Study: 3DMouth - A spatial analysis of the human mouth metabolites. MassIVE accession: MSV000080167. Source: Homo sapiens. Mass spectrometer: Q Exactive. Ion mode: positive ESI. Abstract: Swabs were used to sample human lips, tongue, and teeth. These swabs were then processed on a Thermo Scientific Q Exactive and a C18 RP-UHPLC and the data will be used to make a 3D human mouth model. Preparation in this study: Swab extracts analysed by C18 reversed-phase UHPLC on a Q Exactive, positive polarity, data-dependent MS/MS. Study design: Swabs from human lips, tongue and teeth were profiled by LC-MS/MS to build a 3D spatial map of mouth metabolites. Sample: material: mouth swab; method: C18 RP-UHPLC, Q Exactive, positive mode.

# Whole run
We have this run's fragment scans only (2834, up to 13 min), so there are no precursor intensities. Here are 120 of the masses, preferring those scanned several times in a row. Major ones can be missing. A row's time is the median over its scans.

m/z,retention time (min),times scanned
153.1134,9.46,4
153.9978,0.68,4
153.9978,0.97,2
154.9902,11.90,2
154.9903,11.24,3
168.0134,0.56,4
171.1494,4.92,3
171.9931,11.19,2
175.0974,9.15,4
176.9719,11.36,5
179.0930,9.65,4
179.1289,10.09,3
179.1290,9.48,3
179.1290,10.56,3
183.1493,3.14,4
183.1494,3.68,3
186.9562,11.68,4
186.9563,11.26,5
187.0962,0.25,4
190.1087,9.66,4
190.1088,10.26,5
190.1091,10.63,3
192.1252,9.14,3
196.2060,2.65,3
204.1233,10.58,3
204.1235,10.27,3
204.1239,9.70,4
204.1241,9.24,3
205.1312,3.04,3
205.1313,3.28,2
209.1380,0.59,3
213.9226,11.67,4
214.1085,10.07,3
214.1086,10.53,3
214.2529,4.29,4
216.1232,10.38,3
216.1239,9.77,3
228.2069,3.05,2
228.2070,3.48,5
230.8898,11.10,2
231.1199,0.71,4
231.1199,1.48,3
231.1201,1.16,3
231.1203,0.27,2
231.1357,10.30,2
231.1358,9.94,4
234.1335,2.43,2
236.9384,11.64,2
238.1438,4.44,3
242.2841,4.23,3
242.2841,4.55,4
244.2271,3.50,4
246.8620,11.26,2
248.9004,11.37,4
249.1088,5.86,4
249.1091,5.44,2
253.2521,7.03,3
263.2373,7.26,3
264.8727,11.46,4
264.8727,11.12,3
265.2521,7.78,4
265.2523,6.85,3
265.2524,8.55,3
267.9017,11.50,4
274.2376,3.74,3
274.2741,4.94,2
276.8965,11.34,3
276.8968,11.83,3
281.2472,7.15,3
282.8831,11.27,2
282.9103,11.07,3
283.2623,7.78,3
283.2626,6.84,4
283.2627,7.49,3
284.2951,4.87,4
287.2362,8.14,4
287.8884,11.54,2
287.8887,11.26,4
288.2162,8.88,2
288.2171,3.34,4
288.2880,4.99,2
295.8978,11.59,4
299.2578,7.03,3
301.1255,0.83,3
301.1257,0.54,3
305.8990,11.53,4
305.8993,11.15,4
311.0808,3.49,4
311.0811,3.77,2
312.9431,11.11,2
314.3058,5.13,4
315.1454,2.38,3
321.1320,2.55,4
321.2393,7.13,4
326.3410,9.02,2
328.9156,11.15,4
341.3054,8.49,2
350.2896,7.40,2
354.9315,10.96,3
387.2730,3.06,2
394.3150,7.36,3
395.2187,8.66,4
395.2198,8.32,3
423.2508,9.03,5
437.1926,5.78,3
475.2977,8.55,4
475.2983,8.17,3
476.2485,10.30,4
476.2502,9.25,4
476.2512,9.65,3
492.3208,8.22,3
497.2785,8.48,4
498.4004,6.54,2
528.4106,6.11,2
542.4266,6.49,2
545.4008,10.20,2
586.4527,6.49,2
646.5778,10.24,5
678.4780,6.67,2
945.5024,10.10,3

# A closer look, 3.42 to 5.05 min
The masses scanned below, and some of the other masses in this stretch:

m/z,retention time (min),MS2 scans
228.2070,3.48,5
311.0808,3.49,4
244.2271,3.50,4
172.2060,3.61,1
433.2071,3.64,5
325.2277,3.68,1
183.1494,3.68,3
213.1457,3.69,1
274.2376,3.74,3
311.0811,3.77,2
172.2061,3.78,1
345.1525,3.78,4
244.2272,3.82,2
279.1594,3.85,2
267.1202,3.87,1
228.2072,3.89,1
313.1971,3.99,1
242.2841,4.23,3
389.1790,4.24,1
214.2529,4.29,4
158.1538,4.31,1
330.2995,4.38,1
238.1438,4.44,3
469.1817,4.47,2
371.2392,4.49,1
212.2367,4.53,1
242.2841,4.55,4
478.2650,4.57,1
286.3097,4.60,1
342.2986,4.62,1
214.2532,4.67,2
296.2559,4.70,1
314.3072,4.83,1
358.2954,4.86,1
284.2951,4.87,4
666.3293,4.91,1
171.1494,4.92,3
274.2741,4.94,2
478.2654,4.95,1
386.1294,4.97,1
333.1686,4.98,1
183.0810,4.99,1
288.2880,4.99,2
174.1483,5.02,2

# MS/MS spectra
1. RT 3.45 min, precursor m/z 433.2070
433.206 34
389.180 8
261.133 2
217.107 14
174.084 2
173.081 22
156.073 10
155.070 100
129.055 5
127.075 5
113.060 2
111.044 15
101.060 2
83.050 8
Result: [M+H]+ of C20H32O10; best candidate, uncertain: 1,4,7,14,17,20-hexaoxacyclohexacosane-8,13,21,26-tetrone, O=C1CCCCC(=O)OCCOCCOC(=O)CCCCC(=O)OCCOCCO1. Likely class: Carboxylic acids and derivatives.
Candidates for C20H32O10 [M+H]+, with the chance of each:
  1,4,7,14,17,20-hexaoxacyclohexacosane-8,13,21,26-tetrone, O=C1CCCCC(=O)OCCOCCOC(=O)CCCCC(=O)OCCOCCO1 (0.67)
  other (0.33)
Annotated peaks:
  83.050 = C5H7O+
  111.044 = C6H7O2+
  127.075 = C7H11O2+
  129.055 = C6H9O3+
  155.070 = C8H11O3+
  173.081 = C8H13O4+
  217.107 = C10H17O5+
  389.180 = C18H29O9+ (loss of C2H4O)
  433.206 = C20H33O10+ (precursor)

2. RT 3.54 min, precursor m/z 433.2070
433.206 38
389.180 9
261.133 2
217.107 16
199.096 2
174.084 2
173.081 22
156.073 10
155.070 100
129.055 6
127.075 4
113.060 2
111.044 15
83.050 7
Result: [M+H]+ of C20H32O10; best candidate, uncertain: 1,4,7,14,17,20-hexaoxacyclohexacosane-8,13,21,26-tetrone, O=C1CCCCC(=O)OCCOCCOC(=O)CCCCC(=O)OCCOCCO1. Likely class: Carboxylic acids and derivatives.
Candidates for C20H32O10 [M+H]+, with the chance of each:
  1,4,7,14,17,20-hexaoxacyclohexacosane-8,13,21,26-tetrone, O=C1CCCCC(=O)OCCOCCOC(=O)CCCCC(=O)OCCOCCO1 (0.67)
  other (0.33)
Annotated peaks:
  83.050 = C5H7O+
  111.044 = C6H7O2+
  127.075 = C7H11O2+
  129.055 = C6H9O3+
  155.070 = C8H11O3+
  173.081 = C8H13O4+
  217.107 = C10H17O5+
  389.180 = C18H29O9+ (loss of C2H4O)
  433.206 = C20H33O10+ (precursor)

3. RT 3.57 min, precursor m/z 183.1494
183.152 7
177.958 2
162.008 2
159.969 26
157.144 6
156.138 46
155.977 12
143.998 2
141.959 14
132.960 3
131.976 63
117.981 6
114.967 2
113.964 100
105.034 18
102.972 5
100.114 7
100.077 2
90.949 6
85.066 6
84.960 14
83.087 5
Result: Best ion formula, uncertain: C10H19N2O+. The call may need more than this one scan. Some main peaks are unassigned, so the spectrum may be mixed.

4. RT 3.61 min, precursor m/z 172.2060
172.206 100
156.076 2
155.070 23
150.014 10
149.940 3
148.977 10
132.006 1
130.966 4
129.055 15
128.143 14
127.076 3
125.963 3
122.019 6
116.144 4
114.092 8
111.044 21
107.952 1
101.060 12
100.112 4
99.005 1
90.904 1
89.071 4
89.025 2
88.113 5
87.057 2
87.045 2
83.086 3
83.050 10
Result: Best ion formula, uncertain: C11H26N+. The call may need more than this one scan.

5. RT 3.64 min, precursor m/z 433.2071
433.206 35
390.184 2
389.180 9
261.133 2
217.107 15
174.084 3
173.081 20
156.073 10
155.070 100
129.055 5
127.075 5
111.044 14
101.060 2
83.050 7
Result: [M+H]+ of C20H32O10; best candidate, uncertain: 1,4,7,14,17,20-hexaoxacyclohexacosane-8,13,21,26-tetrone, O=C1CCCCC(=O)OCCOCCOC(=O)CCCCC(=O)OCCOCCO1. Likely class: Carboxylic acids and derivatives.
Candidates for C20H32O10 [M+H]+, with the chance of each:
  1,4,7,14,17,20-hexaoxacyclohexacosane-8,13,21,26-tetrone, O=C1CCCCC(=O)OCCOCCOC(=O)CCCCC(=O)OCCOCCO1 (0.67)
  other (0.33)
Annotated peaks:
  83.050 = C5H7O+
  111.044 = C6H7O2+
  127.075 = C7H11O2+
  129.055 = C6H9O3+
  155.070 = C8H11O3+
  173.081 = C8H13O4+
  217.107 = C10H17O5+
  389.180 = C18H29O9+ (loss of C2H4O)
  433.206 = C20H33O10+ (precursor)

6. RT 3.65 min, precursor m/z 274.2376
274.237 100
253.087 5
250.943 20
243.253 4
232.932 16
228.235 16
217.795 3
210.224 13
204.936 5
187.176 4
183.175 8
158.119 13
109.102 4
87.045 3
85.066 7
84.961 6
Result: Likely formula C15H31NO3 ([M+H]+, ion C15H32NO3+).
Candidates for C15H31NO3 [M+H]+, with the chance of each:
  2-(dodecylamino)-3-hydroxypropanoic acid, CCCCCCCCCCCCNC(CO)C(=O)O (0.07)
  CCCCCCCCCCCNC(C(=O)O)C(C)O (0.06)
  other (0.87)
Annotated peaks:
  85.066 = C5H9O+
  87.045 = C4H7O2+
  109.102 = C8H13+
  158.119 = C8H16NO2+
  183.175 = C12H23O+ (loss of C3H9NO2)
  210.224 = C14H28N+ (loss of CH2O2 + H2O)
  228.235 = C14H30NO+ (loss of CH2O2)
  274.237 = C15H32NO3+ (precursor)

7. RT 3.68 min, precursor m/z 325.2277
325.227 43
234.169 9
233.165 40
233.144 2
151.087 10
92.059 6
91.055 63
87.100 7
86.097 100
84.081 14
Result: [M]+ of C21H29N2O, probably Denatonium, CC[N+](CC)(CC(=O)Nc1c(C)cccc1C)Cc1ccccc1. Likely class: Carboxylic acids and derivatives.
Candidates for C21H29N2O [M]+, with the chance of each:
  Denatonium, CC[N+](CC)(CC(=O)Nc1c(C)cccc1C)Cc1ccccc1 (0.90)
  other (0.10)
Annotated peaks:
  84.081 = C5H10N+
  86.097 = C5H12N+
  91.055 = C7H7+ benzyl/tropylium
  151.087 = C8H11N2O+
  233.165 = C14H21N2O+ (loss of C7H8)
  325.227 = C21H29N2O+ (precursor)

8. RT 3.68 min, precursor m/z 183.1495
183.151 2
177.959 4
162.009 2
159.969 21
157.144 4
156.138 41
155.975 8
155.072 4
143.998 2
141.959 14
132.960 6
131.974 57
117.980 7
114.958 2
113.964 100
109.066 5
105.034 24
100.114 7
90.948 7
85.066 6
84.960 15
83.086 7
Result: Best ion formula, uncertain: C10H19N2O+. The call may need more than this one scan. Some main peaks are unassigned, so the spectrum may be mixed.

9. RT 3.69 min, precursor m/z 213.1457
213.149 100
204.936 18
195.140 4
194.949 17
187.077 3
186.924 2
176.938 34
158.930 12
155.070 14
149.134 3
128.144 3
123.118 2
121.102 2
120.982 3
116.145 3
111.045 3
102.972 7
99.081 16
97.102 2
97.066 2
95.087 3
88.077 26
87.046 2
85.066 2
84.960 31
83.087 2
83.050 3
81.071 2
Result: No formula scored well. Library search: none.

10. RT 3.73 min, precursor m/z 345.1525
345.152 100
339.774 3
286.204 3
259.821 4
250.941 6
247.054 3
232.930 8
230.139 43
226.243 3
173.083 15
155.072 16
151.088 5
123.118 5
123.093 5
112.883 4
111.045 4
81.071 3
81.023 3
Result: Best ion formula, uncertain: C14H26NaO8+. Another ion of the same compound would help confirm this.

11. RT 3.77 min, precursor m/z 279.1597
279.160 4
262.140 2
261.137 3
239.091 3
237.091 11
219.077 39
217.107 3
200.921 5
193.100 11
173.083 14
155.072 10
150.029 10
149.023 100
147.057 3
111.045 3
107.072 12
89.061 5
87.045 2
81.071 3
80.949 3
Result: Likely formula C16H22O4 ([M+H]+, ion C16H23O4+). Likely class: Benzene and substituted derivatives.
Annotated peaks:
  107.072 = C4H11O3+
  149.023 = C8H5O3+
  155.072 = C8H11O3+
  279.160 = C16H23O4+ (precursor)

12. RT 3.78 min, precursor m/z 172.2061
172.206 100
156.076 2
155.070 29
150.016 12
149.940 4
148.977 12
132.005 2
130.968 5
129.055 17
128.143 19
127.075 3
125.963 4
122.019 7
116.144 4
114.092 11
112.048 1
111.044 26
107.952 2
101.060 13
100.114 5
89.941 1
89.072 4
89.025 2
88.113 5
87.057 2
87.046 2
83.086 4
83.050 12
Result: Best ion formula, uncertain: C11H26N+. The call may need more than this one scan. Some main peaks are unassigned, so the spectrum may be mixed.

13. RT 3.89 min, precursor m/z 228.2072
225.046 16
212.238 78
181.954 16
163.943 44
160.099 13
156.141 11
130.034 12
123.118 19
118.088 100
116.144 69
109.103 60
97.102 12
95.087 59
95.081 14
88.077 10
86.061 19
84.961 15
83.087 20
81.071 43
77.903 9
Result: Low-mass fragments fit 123.118 C9H15+, 116.144 C7H18N+, 109.103 C8H13+, 97.102 C7H13+, 95.087 C7H11+, 88.077 C4H10NO+, 86.061 C4H8NO+, 83.087 C6H11+, 81.071 C6H9+. No formula scored well. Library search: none.

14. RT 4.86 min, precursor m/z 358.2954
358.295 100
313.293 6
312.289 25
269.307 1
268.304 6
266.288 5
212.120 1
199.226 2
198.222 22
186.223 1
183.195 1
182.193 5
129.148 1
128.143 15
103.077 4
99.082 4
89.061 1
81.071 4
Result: Composition C20H40NO4+; not identified further. Likely class: Carboxylic acids and derivatives.
Annotated peaks:
  81.071 = C6H9+
  99.082 = C6H11O+
  103.077 = C5H11O2+
  128.143 = C8H18N+
  198.222 = C13H28N+
  312.289 = C19H38NO2+ (loss of CH2O2)
  358.295 = C20H40NO4+ (precursor)

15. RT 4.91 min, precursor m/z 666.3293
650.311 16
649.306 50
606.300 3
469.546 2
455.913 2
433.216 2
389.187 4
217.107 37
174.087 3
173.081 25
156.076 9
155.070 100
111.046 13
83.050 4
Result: Likely formula C30H48O15 ([M+NH4]+, ion C30H52NO15+). Likely class: Carboxylic acids and derivatives.
Candidates for C30H48O15 [M+NH4]+, with the chance of each:
  O=C1CCCCC(=O)OCCOCCOC(=O)CCCCC(=O)OCCOCCOC(=O)CCCCC(=O)OCCOCCO1 (in silico) (0.21)
  other (0.79)
Annotated peaks:
  111.046 = C6H7O2+
  155.070 = C8H11O3+
  173.081 = C8H13O4+
  217.107 = C10H17O5+
  649.306 = C30H49O15+ (loss of NH3)

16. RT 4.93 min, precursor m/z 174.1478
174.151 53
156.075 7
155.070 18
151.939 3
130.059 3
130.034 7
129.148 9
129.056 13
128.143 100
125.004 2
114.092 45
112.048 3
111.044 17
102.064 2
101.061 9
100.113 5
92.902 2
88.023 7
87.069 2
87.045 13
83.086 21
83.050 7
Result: Likely formula C9H19NO2 ([M+H]+, ion C9H20NO2+). Likely class: Carboxylic acids and derivatives.
Candidates for C9H19NO2 [M+H]+, with the chance of each:
  2-(dimethylamino)heptanoic acid, CCCCCC(C(=O)O)N(C)C (0.05)
  2-Aminononanoic acid, CCCCCCCC(N)C(=O)O (0.05)
  2-(ethylamino)heptanoic acid, CCCCCC(NCC)C(=O)O (0.03)
  other (0.87)
Annotated peaks:
  83.050 = C5H7O+
  83.086 = C6H11+ (loss of C3H9NO2)
  87.045 = C4H7O2+ (loss of C5H13N)
  100.113 = C6H14N+ (loss of C3H6O2)
  101.061 = C5H9O2+ (loss of C4H11N)
  114.092 = C6H12NO+ (loss of C3H8O)
  128.143 = C8H18N+ (loss of CH2O2)
  174.151 = C9H20NO2+ (precursor)

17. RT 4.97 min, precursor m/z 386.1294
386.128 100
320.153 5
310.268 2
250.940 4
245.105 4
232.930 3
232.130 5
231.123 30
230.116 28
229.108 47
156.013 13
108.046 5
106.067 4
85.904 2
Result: Likely formula C18H19N5O3S ([M+H]+, ion C18H20N5O3S+). Likely class: Benzene and substituted derivatives.
Candidates for C18H19N5O3S [M+H]+, with the chance of each:
  Nc1ccc(S(=O)(=O)Nc2nc3ccccc3nc2N2CCOCC2)cc1 (0.11)
  other (0.89)
Annotated peaks:
  106.067 = C7H8N+
  108.046 = C6H6NO+
  156.013 = C6H6NO2S+
  229.108 = C12H13N4O+
  245.105 = C12H13N4O2+
  320.153 = C18H18N5O+ (loss of H2O2S)
  386.128 = C18H20N5O3S+ (precursor)

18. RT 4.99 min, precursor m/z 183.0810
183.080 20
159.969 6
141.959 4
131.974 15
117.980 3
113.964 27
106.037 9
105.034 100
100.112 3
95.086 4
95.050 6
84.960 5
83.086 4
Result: [M+H]+ of C13H10O: Benzophenone, O=C(c1ccccc1)c1ccccc1. Likely class: Benzene and substituted derivatives.
Candidates for C13H10O [M+H]+, with the chance of each:
  Benzophenone, O=C(c1ccccc1)c1ccccc1 (0.94)
  other (0.06)
Annotated peaks:
  95.050 = C6H7O+ (loss of C7H4)
  105.034 = C7H5O+ benzoyl
  183.080 = C13H11O+ (precursor)

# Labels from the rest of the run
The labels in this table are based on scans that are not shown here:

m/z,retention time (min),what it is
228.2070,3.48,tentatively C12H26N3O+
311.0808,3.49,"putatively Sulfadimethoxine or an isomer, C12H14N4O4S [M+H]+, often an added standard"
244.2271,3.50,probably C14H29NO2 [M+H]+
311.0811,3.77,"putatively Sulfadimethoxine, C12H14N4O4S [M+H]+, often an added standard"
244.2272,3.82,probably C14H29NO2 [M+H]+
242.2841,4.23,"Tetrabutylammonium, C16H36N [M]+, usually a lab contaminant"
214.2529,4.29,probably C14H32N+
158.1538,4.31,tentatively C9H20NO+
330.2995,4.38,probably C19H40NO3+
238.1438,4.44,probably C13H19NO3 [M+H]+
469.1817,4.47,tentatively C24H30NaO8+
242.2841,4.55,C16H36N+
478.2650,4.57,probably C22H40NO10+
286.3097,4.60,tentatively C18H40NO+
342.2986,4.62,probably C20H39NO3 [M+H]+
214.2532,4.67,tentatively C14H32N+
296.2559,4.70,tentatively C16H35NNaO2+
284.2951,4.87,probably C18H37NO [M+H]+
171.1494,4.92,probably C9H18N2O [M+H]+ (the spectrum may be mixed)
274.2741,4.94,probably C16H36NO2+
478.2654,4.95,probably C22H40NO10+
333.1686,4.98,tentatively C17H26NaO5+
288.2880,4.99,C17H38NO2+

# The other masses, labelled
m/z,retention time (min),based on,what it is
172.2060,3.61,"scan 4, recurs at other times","tentatively C11H26N+ (perhaps background, or a peak's tail)"
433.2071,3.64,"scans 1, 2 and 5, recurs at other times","tentatively 1,4,7,14,17,20-hexaoxacyclohexacosane-8,13,21,26-tetrone, C20H32O10 [M+H]+, usually a lab contaminant (perhaps background, or a peak's tail)"
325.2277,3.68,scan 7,"likely Denatonium, C21H29N2O [M]+, usually a lab contaminant"
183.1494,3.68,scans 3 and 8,tentatively C10H19N2O+ (the spectrum may be mixed)
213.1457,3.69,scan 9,unknown
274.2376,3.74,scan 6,probably C15H31NO3 [M+H]+
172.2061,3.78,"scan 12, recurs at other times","tentatively C11H26N+ (the spectrum may be mixed) (perhaps background, or a peak's tail)"
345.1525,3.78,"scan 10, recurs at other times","tentatively C14H26NaO8+ (perhaps background, or a peak's tail)"
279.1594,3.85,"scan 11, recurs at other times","probably C16H22O4 [M+H]+ (perhaps background, or a peak's tail)"
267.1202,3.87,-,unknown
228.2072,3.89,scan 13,unknown
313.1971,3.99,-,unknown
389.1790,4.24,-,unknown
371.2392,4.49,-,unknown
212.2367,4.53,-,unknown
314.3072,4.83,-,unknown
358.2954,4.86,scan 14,C20H40NO4+
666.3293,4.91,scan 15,probably C30H48O15 [M+NH4]+
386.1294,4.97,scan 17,probably C18H19N5O3S [M+H]+
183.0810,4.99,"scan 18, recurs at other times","Benzophenone, C13H10O [M+H]+, usually a lab contaminant (perhaps background, or a peak's tail)"
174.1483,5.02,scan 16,probably C9H19NO2 [M+H]+